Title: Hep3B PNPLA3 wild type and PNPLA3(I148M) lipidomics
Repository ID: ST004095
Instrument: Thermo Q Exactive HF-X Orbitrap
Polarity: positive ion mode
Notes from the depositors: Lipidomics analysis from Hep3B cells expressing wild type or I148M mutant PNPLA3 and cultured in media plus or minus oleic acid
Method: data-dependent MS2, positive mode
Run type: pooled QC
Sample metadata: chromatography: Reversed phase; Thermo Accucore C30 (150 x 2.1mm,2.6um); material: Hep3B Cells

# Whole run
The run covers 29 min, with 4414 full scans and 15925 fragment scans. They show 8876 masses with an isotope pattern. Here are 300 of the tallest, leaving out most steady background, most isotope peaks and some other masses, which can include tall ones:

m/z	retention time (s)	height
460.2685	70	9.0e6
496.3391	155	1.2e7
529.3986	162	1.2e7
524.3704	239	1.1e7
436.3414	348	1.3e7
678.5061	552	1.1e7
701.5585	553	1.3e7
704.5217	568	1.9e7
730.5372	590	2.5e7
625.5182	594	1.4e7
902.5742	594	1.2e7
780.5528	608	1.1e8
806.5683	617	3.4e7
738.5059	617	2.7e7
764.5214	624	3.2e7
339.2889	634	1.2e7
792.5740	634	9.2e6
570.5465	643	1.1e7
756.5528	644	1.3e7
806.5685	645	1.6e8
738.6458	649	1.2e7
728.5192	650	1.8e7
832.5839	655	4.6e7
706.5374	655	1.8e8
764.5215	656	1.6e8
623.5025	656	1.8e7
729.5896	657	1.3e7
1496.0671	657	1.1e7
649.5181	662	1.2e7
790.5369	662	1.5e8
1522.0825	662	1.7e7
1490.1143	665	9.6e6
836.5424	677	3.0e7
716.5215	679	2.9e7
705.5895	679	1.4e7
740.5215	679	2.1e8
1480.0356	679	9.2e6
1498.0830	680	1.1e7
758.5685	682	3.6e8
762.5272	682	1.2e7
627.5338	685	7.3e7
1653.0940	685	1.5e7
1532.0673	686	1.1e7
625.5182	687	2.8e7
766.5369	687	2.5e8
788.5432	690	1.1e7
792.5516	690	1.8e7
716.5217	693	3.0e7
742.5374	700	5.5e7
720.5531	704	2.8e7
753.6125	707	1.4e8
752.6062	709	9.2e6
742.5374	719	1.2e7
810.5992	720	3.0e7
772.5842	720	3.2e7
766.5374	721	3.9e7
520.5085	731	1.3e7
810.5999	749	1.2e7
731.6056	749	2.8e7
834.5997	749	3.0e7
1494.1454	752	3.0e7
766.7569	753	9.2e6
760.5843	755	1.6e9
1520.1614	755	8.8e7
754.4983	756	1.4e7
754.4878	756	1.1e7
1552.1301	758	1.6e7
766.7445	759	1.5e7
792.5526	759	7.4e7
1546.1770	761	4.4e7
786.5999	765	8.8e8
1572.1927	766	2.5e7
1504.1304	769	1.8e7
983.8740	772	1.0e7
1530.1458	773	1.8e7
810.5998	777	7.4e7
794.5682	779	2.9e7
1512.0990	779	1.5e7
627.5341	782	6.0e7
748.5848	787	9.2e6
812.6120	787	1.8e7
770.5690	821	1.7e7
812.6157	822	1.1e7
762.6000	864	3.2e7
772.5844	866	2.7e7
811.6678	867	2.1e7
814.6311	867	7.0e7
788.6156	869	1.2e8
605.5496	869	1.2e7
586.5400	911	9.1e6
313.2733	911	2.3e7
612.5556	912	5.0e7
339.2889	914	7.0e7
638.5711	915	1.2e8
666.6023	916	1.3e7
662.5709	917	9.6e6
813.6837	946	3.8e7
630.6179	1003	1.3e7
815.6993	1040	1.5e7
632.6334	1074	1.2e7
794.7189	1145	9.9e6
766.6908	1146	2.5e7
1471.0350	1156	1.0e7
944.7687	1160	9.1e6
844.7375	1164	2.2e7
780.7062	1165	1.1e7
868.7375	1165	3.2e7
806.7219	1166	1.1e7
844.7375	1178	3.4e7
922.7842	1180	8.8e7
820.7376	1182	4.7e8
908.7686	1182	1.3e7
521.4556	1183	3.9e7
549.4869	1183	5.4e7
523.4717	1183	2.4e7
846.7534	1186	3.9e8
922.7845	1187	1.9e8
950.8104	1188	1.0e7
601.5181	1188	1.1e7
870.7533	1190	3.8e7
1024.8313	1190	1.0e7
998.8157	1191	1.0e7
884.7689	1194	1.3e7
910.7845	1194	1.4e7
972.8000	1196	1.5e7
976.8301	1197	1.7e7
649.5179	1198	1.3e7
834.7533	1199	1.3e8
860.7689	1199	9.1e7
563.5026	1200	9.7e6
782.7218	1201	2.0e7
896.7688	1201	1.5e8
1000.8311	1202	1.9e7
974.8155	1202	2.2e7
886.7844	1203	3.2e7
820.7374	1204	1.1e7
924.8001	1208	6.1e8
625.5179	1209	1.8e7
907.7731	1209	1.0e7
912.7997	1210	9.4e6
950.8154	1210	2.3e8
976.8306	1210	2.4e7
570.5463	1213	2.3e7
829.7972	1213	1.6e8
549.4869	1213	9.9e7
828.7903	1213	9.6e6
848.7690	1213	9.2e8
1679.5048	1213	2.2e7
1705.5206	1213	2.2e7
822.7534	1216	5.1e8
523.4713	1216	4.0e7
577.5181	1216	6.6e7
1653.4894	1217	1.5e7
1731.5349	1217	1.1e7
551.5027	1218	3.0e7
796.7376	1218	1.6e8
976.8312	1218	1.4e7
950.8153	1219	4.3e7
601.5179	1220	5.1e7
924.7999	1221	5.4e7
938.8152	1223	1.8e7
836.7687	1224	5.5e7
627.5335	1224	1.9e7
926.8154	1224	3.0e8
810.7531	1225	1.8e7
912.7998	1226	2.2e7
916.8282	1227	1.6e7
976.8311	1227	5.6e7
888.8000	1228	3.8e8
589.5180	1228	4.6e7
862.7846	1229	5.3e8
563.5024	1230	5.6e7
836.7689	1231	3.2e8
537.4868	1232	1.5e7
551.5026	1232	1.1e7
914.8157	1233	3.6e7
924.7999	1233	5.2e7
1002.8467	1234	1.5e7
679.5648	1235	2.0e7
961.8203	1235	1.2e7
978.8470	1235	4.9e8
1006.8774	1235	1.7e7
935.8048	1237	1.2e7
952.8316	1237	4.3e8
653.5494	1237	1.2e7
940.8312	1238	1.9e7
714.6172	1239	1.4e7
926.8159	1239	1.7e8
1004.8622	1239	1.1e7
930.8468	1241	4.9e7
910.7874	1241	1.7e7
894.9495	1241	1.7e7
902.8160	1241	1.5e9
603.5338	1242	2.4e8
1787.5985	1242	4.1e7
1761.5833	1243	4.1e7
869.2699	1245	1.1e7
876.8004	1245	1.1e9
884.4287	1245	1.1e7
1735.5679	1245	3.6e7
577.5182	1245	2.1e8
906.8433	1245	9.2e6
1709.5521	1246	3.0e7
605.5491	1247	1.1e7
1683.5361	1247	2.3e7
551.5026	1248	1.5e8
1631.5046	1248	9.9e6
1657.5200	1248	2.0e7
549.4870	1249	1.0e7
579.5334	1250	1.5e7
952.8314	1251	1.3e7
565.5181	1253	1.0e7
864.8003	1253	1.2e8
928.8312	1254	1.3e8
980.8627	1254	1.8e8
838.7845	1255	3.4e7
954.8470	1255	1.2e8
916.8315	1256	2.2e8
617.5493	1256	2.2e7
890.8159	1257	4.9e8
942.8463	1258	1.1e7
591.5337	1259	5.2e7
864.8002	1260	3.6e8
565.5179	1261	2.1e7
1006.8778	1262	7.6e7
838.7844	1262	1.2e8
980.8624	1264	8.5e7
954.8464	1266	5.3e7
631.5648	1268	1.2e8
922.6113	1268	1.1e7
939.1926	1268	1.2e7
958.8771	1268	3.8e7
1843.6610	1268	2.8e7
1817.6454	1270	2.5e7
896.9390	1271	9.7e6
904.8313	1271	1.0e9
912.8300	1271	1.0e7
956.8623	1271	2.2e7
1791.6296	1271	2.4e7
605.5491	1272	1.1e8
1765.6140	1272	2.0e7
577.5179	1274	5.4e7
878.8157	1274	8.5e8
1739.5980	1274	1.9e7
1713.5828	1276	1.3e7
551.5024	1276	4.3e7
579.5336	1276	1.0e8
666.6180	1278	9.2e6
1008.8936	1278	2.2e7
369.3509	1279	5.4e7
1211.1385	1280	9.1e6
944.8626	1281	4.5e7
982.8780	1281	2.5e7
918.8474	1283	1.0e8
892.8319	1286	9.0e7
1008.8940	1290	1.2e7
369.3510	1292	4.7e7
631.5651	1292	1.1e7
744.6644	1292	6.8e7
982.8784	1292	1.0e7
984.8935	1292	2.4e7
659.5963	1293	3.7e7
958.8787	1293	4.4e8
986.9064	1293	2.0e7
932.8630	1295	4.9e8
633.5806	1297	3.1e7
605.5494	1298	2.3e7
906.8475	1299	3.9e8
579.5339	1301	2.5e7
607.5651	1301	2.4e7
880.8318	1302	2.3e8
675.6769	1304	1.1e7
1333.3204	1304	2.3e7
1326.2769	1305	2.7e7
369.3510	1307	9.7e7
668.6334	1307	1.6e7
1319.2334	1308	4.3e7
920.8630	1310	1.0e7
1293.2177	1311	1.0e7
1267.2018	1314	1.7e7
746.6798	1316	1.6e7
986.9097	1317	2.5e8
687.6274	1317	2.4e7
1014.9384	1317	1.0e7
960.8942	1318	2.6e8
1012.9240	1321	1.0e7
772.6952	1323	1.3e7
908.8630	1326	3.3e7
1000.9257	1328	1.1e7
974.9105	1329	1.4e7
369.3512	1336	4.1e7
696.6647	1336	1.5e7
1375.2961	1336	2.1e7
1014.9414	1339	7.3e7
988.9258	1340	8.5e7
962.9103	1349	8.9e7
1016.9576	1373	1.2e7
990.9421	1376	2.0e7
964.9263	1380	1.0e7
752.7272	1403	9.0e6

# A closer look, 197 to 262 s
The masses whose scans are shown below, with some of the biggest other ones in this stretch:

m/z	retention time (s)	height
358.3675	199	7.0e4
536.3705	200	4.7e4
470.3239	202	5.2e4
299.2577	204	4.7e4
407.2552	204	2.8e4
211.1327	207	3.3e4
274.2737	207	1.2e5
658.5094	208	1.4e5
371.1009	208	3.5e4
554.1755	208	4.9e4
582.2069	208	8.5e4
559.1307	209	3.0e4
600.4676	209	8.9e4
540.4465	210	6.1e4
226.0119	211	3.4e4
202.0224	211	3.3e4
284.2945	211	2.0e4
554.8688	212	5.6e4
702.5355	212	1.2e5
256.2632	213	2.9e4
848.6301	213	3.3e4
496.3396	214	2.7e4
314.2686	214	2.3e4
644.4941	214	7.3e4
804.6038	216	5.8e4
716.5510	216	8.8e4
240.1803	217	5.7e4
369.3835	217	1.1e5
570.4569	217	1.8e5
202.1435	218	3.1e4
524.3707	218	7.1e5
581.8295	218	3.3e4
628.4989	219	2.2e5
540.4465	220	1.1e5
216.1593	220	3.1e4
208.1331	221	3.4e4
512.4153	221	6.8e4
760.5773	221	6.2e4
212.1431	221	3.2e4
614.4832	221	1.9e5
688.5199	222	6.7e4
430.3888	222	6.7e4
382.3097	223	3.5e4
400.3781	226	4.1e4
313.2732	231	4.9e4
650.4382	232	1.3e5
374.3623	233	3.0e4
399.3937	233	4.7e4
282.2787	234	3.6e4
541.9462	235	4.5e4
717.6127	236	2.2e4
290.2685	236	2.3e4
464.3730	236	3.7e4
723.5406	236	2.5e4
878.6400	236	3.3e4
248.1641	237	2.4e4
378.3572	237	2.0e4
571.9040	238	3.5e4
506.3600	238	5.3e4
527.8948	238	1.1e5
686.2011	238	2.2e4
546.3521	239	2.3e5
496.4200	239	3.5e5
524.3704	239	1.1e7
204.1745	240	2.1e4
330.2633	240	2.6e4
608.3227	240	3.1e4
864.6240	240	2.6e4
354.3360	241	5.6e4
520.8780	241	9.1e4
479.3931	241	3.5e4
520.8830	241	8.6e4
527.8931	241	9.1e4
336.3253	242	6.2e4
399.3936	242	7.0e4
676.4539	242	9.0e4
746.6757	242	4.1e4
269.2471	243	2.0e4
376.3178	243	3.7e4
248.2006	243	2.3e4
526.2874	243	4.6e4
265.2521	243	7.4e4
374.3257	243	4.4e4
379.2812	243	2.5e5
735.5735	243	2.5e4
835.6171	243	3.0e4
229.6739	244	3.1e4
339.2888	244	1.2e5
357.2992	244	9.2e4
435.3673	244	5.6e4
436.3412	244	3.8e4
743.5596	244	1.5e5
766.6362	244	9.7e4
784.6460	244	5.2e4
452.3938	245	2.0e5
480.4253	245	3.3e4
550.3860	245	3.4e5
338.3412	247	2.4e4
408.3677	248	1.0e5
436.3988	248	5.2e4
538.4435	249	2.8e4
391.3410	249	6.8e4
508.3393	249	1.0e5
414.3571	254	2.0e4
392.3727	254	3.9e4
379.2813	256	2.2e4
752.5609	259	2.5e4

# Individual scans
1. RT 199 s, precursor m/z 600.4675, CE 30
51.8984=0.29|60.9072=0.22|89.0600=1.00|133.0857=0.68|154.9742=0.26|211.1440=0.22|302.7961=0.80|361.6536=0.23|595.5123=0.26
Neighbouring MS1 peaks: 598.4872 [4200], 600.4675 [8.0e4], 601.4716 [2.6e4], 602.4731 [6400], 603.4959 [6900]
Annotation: Tentatively Polidocanol, CCCCCCCCCCCCOCCOCCOCCOCCOCCOCCOCCOCCOCCO or a related isomer (C30H62O10, [M+NH4]+). Some main peaks are unassigned, so the spectrum may be mixed.

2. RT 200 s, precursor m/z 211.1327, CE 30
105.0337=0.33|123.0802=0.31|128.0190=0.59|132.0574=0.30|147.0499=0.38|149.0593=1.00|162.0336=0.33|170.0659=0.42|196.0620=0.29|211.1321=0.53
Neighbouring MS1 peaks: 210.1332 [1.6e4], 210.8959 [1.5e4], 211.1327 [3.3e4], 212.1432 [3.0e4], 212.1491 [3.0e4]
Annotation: Tentative composition C12H19O3+. Some main peaks are unassigned, so the spectrum may be mixed. The spectrum may be mixed.

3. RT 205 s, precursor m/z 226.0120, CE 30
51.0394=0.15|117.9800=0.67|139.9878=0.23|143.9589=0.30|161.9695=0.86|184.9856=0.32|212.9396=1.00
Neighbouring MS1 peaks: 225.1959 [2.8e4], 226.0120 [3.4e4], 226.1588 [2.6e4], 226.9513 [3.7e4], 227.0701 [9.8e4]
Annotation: Reads as inorganic or metal-containing ion. (p = 0.80) The spectrum may be mixed.

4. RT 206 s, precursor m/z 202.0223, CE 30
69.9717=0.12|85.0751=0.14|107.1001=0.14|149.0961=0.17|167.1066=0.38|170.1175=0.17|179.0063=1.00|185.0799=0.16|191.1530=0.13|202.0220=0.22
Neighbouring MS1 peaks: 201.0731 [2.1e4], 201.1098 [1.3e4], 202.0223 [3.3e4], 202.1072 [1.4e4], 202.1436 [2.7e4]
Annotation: Unknown. The spectrum may be mixed.

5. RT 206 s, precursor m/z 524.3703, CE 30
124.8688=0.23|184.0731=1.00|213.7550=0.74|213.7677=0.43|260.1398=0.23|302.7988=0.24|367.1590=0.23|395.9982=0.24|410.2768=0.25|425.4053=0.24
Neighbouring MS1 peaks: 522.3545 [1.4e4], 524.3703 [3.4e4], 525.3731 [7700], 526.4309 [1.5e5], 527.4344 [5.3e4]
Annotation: Composition C26H55NO7P+; not identified further. Some main peaks are unassigned, so the spectrum may be mixed.

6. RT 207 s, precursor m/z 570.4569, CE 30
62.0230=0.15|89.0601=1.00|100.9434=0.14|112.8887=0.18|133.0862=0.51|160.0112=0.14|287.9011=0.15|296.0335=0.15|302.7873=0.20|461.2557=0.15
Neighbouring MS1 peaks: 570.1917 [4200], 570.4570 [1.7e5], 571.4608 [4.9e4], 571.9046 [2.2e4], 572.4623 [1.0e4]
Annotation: Likely formula C29H60O9 ([M+NH4]+, ion C29H64NO9+). This scan alone may not settle the call. (p = 0.86).
Ranked candidates for C29H60O9 [M+NH4]+:
29% CCCCCCCCCCCCCOCCOCCOCCOCCOCCOCCOCCOCCO
4% CC(C)CCCCCCCCCCOCCOCCOCCOCCOCCOCCOCCOCCO
3% CCCCCCCCCCCCOCC(C)OCCOCCOCCOCCOCCOCCOCCO
64% other
Peaks:
m/z 89.0601 C4H9O2+
m/z 133.0862 C6H13O3+

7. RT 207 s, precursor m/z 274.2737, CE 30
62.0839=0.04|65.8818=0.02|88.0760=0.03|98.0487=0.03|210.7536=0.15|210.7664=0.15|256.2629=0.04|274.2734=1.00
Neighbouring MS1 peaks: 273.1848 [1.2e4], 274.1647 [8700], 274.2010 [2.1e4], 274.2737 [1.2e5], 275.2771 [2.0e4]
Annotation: Tentative composition C16H36NO2+. This scan alone may not settle the call.

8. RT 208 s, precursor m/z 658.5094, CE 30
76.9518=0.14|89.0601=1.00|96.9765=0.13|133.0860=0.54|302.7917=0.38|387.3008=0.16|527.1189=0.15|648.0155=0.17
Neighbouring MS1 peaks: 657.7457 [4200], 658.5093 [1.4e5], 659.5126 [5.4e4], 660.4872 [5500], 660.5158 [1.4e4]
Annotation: Tentative composition C33H72NO11+. (p = 0.69).
Ranked candidates for C33H68O11 [M+NH4]+:
22% C13-Alcohol-10-ethoxylate, CCCCCCCCCCCCCOCCOCCOCCOCCOCCOCCOCCOCCOCCOCCO
78% other
Peaks:
m/z 89.0601 C4H9O2+
m/z 133.0860 C6H13O3+

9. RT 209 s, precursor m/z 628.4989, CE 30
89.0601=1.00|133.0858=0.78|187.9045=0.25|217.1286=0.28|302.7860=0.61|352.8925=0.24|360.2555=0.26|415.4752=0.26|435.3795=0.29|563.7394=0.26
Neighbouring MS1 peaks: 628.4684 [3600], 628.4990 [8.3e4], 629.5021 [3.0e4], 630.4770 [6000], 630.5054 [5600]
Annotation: Tentative composition C32H70NO10+. Some main peaks are unassigned, so the spectrum may be mixed.

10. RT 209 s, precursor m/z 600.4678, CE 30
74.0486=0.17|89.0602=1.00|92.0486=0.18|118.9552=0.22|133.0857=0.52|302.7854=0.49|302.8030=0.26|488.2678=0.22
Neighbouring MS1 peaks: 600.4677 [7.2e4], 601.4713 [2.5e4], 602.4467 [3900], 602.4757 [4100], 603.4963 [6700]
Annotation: Polidocanol, CCCCCCCCCCCCOCCOCCOCCOCCOCCOCCOCCOCCOCCO or a close isomer (C30H62O10, [M+NH4]+).

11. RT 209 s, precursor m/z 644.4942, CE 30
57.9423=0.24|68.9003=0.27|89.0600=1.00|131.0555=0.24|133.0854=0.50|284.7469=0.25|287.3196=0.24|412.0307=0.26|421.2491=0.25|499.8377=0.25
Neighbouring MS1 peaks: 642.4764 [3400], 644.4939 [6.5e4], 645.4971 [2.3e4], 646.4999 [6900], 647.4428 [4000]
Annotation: Tentative composition C32H70NO11+. This scan alone may not settle the call.

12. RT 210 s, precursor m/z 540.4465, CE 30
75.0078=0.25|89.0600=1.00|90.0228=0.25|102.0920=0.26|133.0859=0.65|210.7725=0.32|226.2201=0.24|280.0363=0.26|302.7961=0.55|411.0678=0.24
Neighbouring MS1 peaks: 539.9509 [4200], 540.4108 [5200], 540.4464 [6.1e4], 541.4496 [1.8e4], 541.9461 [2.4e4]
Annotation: Tentative composition C28H62NO8+. The call may need more than this one scan. Some main peaks are unassigned, so the spectrum may be mixed.

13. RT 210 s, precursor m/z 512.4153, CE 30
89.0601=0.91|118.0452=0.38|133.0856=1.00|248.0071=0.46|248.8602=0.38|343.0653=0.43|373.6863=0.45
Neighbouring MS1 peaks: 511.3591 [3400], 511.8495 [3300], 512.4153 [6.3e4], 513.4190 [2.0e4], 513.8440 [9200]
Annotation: Tentative composition C26H58NO8+. Some main peaks are unassigned, so the spectrum may be mixed.

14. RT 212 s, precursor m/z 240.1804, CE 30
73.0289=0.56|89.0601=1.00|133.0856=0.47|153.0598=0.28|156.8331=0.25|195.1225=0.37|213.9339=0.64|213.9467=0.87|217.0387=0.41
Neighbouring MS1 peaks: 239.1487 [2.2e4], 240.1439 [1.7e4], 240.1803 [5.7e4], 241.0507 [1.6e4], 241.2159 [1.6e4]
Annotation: Composition C10H26NO5+; not identified further. This scan alone may not settle the call. Some main peaks are unassigned, so the spectrum may be mixed.

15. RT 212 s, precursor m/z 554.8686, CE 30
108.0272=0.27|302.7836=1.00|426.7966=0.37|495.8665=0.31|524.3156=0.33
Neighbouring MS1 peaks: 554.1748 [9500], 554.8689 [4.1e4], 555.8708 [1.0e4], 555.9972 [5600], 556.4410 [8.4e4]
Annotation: Reads as inorganic or metal-containing ion. (p = 0.65)

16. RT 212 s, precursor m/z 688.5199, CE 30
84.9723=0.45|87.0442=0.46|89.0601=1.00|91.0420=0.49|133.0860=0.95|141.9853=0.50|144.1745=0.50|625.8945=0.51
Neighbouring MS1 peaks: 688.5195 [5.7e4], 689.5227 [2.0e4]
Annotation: Tentative composition C34H74NO12+. (p = 0.55).
Peaks:
m/z 87.0442 C4H7O2+
m/z 89.0601 C4H9O2+
m/z 133.0860 C6H13O3+

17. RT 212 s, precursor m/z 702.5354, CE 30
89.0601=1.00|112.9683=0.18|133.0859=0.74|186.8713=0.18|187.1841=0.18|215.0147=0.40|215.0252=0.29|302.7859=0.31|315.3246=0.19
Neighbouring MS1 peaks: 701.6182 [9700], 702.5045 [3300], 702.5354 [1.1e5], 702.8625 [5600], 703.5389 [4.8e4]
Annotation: Tentative composition C35H76NO12+.

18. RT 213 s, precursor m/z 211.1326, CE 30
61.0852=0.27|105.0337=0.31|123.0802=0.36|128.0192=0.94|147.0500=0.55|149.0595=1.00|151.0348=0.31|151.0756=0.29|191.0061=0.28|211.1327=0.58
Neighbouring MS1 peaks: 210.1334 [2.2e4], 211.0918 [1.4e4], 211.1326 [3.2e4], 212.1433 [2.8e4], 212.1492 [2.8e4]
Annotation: Tentative composition C12H19O3+. Some main peaks are unassigned, so the spectrum may be mixed. The spectrum may be mixed.

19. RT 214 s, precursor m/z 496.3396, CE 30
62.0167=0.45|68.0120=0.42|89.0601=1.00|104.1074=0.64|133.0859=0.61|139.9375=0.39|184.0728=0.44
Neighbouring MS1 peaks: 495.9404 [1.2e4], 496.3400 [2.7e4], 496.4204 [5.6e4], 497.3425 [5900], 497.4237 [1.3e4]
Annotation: Tentative composition C24H51NO7P+. (p = 0.78) The spectrum may be mixed.
Peaks:
m/z 104.1074 C5H14NO+
m/z 184.0728 C5H15NO4P+

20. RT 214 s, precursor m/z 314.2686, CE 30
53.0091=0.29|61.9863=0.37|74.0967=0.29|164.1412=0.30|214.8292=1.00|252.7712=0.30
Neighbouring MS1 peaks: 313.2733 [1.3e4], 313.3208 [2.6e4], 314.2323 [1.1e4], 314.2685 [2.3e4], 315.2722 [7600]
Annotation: Tentative composition C18H36NO3+. Some main peaks are unassigned, so the spectrum may be mixed. The spectrum may be mixed.

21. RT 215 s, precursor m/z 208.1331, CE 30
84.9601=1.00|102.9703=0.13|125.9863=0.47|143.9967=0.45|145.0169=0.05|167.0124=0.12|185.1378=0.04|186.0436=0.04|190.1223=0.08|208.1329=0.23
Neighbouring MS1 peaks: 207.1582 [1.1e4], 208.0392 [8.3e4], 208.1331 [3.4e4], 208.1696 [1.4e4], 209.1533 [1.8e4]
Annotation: Tentative composition C12H18NO2+. The call may need more than this one scan. Some main peaks are unassigned, so the spectrum may be mixed. The spectrum may be mixed.

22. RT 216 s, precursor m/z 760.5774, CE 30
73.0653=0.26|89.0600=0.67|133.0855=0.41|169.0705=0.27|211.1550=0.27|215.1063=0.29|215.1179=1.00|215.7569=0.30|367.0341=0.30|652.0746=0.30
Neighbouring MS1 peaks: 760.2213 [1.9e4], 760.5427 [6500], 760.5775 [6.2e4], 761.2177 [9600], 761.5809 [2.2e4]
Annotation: Tentative composition C38H82NO13+.

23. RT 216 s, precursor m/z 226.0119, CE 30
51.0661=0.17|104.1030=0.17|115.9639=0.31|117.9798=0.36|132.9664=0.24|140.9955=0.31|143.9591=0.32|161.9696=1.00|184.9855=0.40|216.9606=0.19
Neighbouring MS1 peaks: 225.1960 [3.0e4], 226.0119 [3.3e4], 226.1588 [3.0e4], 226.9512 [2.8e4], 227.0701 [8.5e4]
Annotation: Reads as inorganic or metal-containing ion. (p = 0.80) The spectrum may be mixed.

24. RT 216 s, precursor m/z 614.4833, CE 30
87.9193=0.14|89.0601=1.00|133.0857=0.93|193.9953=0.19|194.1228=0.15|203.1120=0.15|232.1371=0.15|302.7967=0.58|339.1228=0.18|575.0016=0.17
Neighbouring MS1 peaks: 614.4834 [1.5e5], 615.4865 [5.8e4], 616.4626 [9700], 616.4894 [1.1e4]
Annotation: Tentative composition C31H68NO10+. (p = 0.69).
Ranked candidates for C31H64O10 [M+NH4]+:
22% CCCCCCCCCCCCCOCCOCCOCCOCCOCCOCCOCCOCCOCCO
78% other
Peaks:
m/z 89.0601 C4H9O2+
m/z 133.0857 C6H13O3+

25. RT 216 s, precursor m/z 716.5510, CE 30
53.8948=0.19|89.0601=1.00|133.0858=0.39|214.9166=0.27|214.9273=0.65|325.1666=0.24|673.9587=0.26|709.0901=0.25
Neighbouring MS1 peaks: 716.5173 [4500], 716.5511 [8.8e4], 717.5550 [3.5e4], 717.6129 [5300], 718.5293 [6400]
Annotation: Tentative composition C36H78NO12+.

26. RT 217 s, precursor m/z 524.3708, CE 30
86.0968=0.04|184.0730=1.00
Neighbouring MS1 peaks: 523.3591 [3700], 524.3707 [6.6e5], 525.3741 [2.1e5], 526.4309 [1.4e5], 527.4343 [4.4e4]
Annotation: Composition C26H55NO7P+; not identified further. (p = 1.00).
Peaks:
m/z 184.0730 C5H15NO4P+

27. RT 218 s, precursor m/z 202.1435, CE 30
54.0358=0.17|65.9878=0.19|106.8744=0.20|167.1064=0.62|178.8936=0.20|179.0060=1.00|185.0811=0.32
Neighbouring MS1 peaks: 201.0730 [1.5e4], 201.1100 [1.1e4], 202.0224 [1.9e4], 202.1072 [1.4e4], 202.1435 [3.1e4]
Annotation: Tentative composition C10H20NO3+. The call may need more than this one scan. Some main peaks are unassigned, so the spectrum may be mixed. The spectrum may be mixed.

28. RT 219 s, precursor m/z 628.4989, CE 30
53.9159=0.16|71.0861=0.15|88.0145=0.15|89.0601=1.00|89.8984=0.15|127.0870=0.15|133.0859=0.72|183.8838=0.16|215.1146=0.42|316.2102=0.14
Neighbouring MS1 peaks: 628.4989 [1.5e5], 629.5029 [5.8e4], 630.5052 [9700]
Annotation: Likely formula C32H66O10 ([M+NH4]+, ion C32H70NO10+). (p = 0.87).
Peaks:
m/z 71.0861 C5H11+
m/z 89.0601 C4H9O2+
m/z 133.0859 C6H13O3+

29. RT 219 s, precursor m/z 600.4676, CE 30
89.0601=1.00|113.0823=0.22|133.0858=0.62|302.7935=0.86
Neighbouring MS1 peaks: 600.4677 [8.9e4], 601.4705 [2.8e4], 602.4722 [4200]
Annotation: Tentatively Polidocanol, CCCCCCCCCCCCOCCOCCOCCOCCOCCOCCOCCOCCOCCO or a related isomer (C30H62O10, [M+NH4]+). (p = 0.68).
Ranked candidates for C30H62O10 [M+NH4]+:
32% Polidocanol, CCCCCCCCCCCCOCCOCCOCCOCCOCCOCCOCCOCCOCCO
8% CCCCCCOCCOCCOCCOCCOCCOCCOCCOCCOCCOCCCCCC
6% CCCCCCCOCCOCCOCCOCCOCCOCCOCCOCCOCCOCCCCC
54% other
Peaks:
m/z 89.0601 C4H9O2+
m/z 133.0858 C6H13O3+

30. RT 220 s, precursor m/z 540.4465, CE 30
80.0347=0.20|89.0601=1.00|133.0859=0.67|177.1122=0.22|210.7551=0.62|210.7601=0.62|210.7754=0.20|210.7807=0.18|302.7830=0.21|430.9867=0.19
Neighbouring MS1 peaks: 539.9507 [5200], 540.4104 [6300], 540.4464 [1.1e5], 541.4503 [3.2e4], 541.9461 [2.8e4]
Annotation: Tentative composition C28H62NO8+. (p = 0.55).
Ranked candidates for C28H58O8 [M+NH4]+:
39% CCCCCCCCCCCCCCOCCOCCOCCOCCOCCOCCOCCO
61% other

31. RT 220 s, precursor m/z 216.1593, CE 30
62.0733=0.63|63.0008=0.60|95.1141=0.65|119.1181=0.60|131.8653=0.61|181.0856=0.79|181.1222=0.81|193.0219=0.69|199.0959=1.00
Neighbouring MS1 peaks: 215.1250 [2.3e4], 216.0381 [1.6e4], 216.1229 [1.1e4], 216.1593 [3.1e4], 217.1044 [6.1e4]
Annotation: Tentative composition C11H22NO3+. The call may need more than this one scan. Some main peaks are unassigned, so the spectrum may be mixed. The spectrum may be mixed.

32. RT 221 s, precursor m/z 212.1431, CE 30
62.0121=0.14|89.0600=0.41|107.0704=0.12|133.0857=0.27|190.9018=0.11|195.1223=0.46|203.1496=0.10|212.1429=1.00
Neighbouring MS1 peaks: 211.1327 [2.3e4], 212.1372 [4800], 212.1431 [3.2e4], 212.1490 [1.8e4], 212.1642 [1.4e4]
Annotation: Unassigned. The spectrum may be mixed.

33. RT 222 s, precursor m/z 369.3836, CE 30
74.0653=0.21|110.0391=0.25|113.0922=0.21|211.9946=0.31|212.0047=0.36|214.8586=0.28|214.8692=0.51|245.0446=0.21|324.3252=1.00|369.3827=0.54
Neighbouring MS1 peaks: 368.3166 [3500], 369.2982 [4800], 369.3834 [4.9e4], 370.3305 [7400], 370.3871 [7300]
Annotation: Tentative composition C23H49N2O+. Some main peaks are unassigned, so the spectrum may be mixed.

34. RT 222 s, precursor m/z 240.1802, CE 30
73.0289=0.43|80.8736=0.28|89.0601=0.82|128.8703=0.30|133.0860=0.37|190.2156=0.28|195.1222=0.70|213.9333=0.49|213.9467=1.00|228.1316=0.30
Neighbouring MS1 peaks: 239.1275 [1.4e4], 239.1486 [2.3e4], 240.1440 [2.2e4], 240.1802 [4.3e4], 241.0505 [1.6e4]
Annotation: Tentative composition C10H26NO5+. The call may need more than this one scan. Some main peaks are unassigned, so the spectrum may be mixed. The spectrum may be mixed.

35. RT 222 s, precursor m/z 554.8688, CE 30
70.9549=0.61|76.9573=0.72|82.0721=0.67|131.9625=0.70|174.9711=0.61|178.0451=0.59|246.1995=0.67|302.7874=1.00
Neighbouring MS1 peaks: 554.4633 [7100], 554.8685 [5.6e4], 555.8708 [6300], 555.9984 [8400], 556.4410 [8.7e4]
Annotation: Reads as inorganic or metal-containing ion. (p = 0.65)

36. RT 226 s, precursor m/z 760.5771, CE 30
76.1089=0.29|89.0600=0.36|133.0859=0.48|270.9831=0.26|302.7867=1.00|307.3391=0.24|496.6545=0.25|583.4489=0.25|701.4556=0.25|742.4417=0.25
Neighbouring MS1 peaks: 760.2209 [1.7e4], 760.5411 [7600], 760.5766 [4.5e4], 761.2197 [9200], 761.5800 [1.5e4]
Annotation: Unknown.

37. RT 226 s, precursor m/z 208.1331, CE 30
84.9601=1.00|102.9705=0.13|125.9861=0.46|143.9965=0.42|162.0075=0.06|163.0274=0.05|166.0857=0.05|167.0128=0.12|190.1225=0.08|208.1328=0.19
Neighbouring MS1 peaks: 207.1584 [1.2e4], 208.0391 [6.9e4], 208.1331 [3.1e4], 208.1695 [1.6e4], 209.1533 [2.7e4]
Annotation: Tentative composition C12H18NO2+. The call may need more than this one scan. Some main peaks are unassigned, so the spectrum may be mixed. The spectrum may be mixed.

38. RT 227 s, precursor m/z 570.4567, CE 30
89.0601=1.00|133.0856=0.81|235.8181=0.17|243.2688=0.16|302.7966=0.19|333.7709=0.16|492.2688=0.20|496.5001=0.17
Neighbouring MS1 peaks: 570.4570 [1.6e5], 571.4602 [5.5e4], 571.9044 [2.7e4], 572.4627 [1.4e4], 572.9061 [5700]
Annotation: Tentative composition C29H64NO9+. (p = 0.55).
Peaks:
m/z 89.0601 C4H9O2+
m/z 133.0856 C6H13O3+
m/z 243.2688 C16H35O+

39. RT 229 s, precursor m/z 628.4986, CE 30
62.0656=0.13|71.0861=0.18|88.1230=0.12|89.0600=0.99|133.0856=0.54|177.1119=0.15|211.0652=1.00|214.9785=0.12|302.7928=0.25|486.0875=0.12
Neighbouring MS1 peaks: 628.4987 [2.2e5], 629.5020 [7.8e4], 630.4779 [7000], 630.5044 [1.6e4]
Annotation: Likely formula C32H66O10 ([M+NH4]+, ion C32H70NO10+).

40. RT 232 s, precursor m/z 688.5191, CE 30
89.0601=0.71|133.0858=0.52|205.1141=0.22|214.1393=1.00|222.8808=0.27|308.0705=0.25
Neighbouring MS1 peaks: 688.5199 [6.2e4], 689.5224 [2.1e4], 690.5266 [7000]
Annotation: Tentative composition C34H74NO12+. Some main peaks are unassigned, so the spectrum may be mixed.

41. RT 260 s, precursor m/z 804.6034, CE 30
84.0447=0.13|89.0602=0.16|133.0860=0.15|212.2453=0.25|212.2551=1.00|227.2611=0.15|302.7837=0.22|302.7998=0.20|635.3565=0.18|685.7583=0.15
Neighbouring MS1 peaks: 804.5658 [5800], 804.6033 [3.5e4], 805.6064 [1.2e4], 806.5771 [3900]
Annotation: Unknown.

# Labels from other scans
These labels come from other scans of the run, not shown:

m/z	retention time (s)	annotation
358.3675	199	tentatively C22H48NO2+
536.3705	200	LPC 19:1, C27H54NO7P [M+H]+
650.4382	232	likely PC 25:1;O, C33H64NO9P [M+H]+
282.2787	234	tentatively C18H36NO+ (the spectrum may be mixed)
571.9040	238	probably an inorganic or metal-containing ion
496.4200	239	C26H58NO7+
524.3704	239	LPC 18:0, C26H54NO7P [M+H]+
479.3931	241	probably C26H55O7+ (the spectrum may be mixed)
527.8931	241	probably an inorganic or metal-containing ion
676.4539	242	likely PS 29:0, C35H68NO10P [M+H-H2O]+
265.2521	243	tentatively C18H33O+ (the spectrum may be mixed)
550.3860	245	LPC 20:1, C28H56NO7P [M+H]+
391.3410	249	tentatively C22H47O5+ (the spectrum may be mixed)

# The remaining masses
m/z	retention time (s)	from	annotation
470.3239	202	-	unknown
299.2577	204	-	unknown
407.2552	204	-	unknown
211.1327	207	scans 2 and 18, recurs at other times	tentatively C12H19O3+ (the spectrum may be mixed) (perhaps background, or a peak's tail)
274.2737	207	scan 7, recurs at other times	tentatively C16H36NO2+ (perhaps background, or a peak's tail)
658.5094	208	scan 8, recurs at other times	tentatively C33H72NO11+ (perhaps background, or a peak's tail)
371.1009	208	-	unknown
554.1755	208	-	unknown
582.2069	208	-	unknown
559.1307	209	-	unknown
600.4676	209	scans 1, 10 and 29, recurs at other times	likely Polidocanol or an isomer, C30H62O10 [M+NH4]+, usually a lab contaminant (perhaps background, or a peak's tail)
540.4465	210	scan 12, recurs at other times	tentatively C28H62NO8+ (the spectrum may be mixed) (perhaps background, or a peak's tail)
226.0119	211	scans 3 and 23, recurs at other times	probably an inorganic or metal-containing ion (perhaps background, or a peak's tail)
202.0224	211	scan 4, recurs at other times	unknown (perhaps background, or a peak's tail)
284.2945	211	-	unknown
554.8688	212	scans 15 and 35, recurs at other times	probably an inorganic or metal-containing ion (perhaps background, or a peak's tail)
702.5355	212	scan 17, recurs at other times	tentatively C35H76NO12+ (perhaps background, or a peak's tail)
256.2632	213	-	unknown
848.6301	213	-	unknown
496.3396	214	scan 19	tentatively C24H51NO7P+ (the spectrum may be mixed)
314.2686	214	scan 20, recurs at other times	tentatively C18H36NO3+ (the spectrum may be mixed) (perhaps background, or a peak's tail)
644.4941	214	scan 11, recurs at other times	tentatively C32H70NO11+ (perhaps background, or a peak's tail)
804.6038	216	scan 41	unknown
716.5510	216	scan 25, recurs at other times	tentatively C36H78NO12+ (perhaps background, or a peak's tail)
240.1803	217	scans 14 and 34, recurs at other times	probably C10H26NO5+ (the spectrum may be mixed) (perhaps background, or a peak's tail)
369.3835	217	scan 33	tentatively C23H49N2O+ (the spectrum may be mixed)
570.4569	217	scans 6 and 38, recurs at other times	probably C29H60O9 [M+NH4]+ (perhaps background, or a peak's tail)
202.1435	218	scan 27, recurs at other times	tentatively C10H20NO3+ (the spectrum may be mixed) (perhaps background, or a peak's tail)
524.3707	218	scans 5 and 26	probably C26H55NO7P+ (the spectrum may be mixed)
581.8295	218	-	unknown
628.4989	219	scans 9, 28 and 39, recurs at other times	probably C32H66O10 [M+NH4]+ (perhaps background, or a peak's tail)
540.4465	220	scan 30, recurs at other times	tentatively C28H62NO8+ (perhaps background, or a peak's tail)
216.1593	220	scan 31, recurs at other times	tentatively C11H22NO3+ (the spectrum may be mixed) (perhaps background, or a peak's tail)
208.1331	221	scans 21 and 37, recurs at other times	tentatively C12H18NO2+ (the spectrum may be mixed) (perhaps background, or a peak's tail)
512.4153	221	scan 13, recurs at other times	tentatively C26H58NO8+ (the spectrum may be mixed) (perhaps background, or a peak's tail)
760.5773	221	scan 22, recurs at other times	tentatively C38H82NO13+ (perhaps background, or a peak's tail)
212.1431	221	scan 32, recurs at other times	unknown (perhaps background, or a peak's tail)
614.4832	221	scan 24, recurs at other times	tentatively C31H68NO10+ (perhaps background, or a peak's tail)
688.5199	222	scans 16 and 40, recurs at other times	tentatively C34H74NO12+ (perhaps background, or a peak's tail)
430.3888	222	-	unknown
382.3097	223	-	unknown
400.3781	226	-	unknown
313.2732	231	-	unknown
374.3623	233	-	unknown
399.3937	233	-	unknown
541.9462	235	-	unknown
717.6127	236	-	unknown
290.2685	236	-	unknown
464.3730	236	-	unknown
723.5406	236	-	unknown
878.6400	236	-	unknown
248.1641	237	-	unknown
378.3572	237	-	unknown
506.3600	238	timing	probably [M+H-H2O]+ of the molecule that gives 524.3704 (LPC 18:0)
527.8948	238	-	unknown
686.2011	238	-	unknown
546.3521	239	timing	probably [M+Na]+ of the molecule that gives 524.3704 (LPC 18:0)
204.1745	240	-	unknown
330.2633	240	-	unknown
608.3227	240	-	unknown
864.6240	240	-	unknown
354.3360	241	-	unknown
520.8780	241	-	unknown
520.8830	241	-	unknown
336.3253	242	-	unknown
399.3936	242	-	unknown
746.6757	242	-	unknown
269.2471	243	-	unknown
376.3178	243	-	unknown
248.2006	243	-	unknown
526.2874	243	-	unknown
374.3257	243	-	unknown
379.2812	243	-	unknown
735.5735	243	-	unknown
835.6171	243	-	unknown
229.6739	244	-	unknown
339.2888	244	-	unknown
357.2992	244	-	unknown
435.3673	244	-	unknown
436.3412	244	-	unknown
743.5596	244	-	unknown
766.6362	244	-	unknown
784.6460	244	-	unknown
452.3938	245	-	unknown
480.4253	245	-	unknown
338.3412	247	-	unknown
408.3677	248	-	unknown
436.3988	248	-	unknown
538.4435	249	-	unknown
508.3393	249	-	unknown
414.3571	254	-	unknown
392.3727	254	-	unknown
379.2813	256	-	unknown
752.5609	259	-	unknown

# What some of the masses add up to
- At 239 s, 3 masses probably come from one molecule, LPC 18:0 (C26H54NO7P): 524.3704 [M+H]+, 546.3521 [M+Na]+ and 506.3600 [M+H-H2O]+.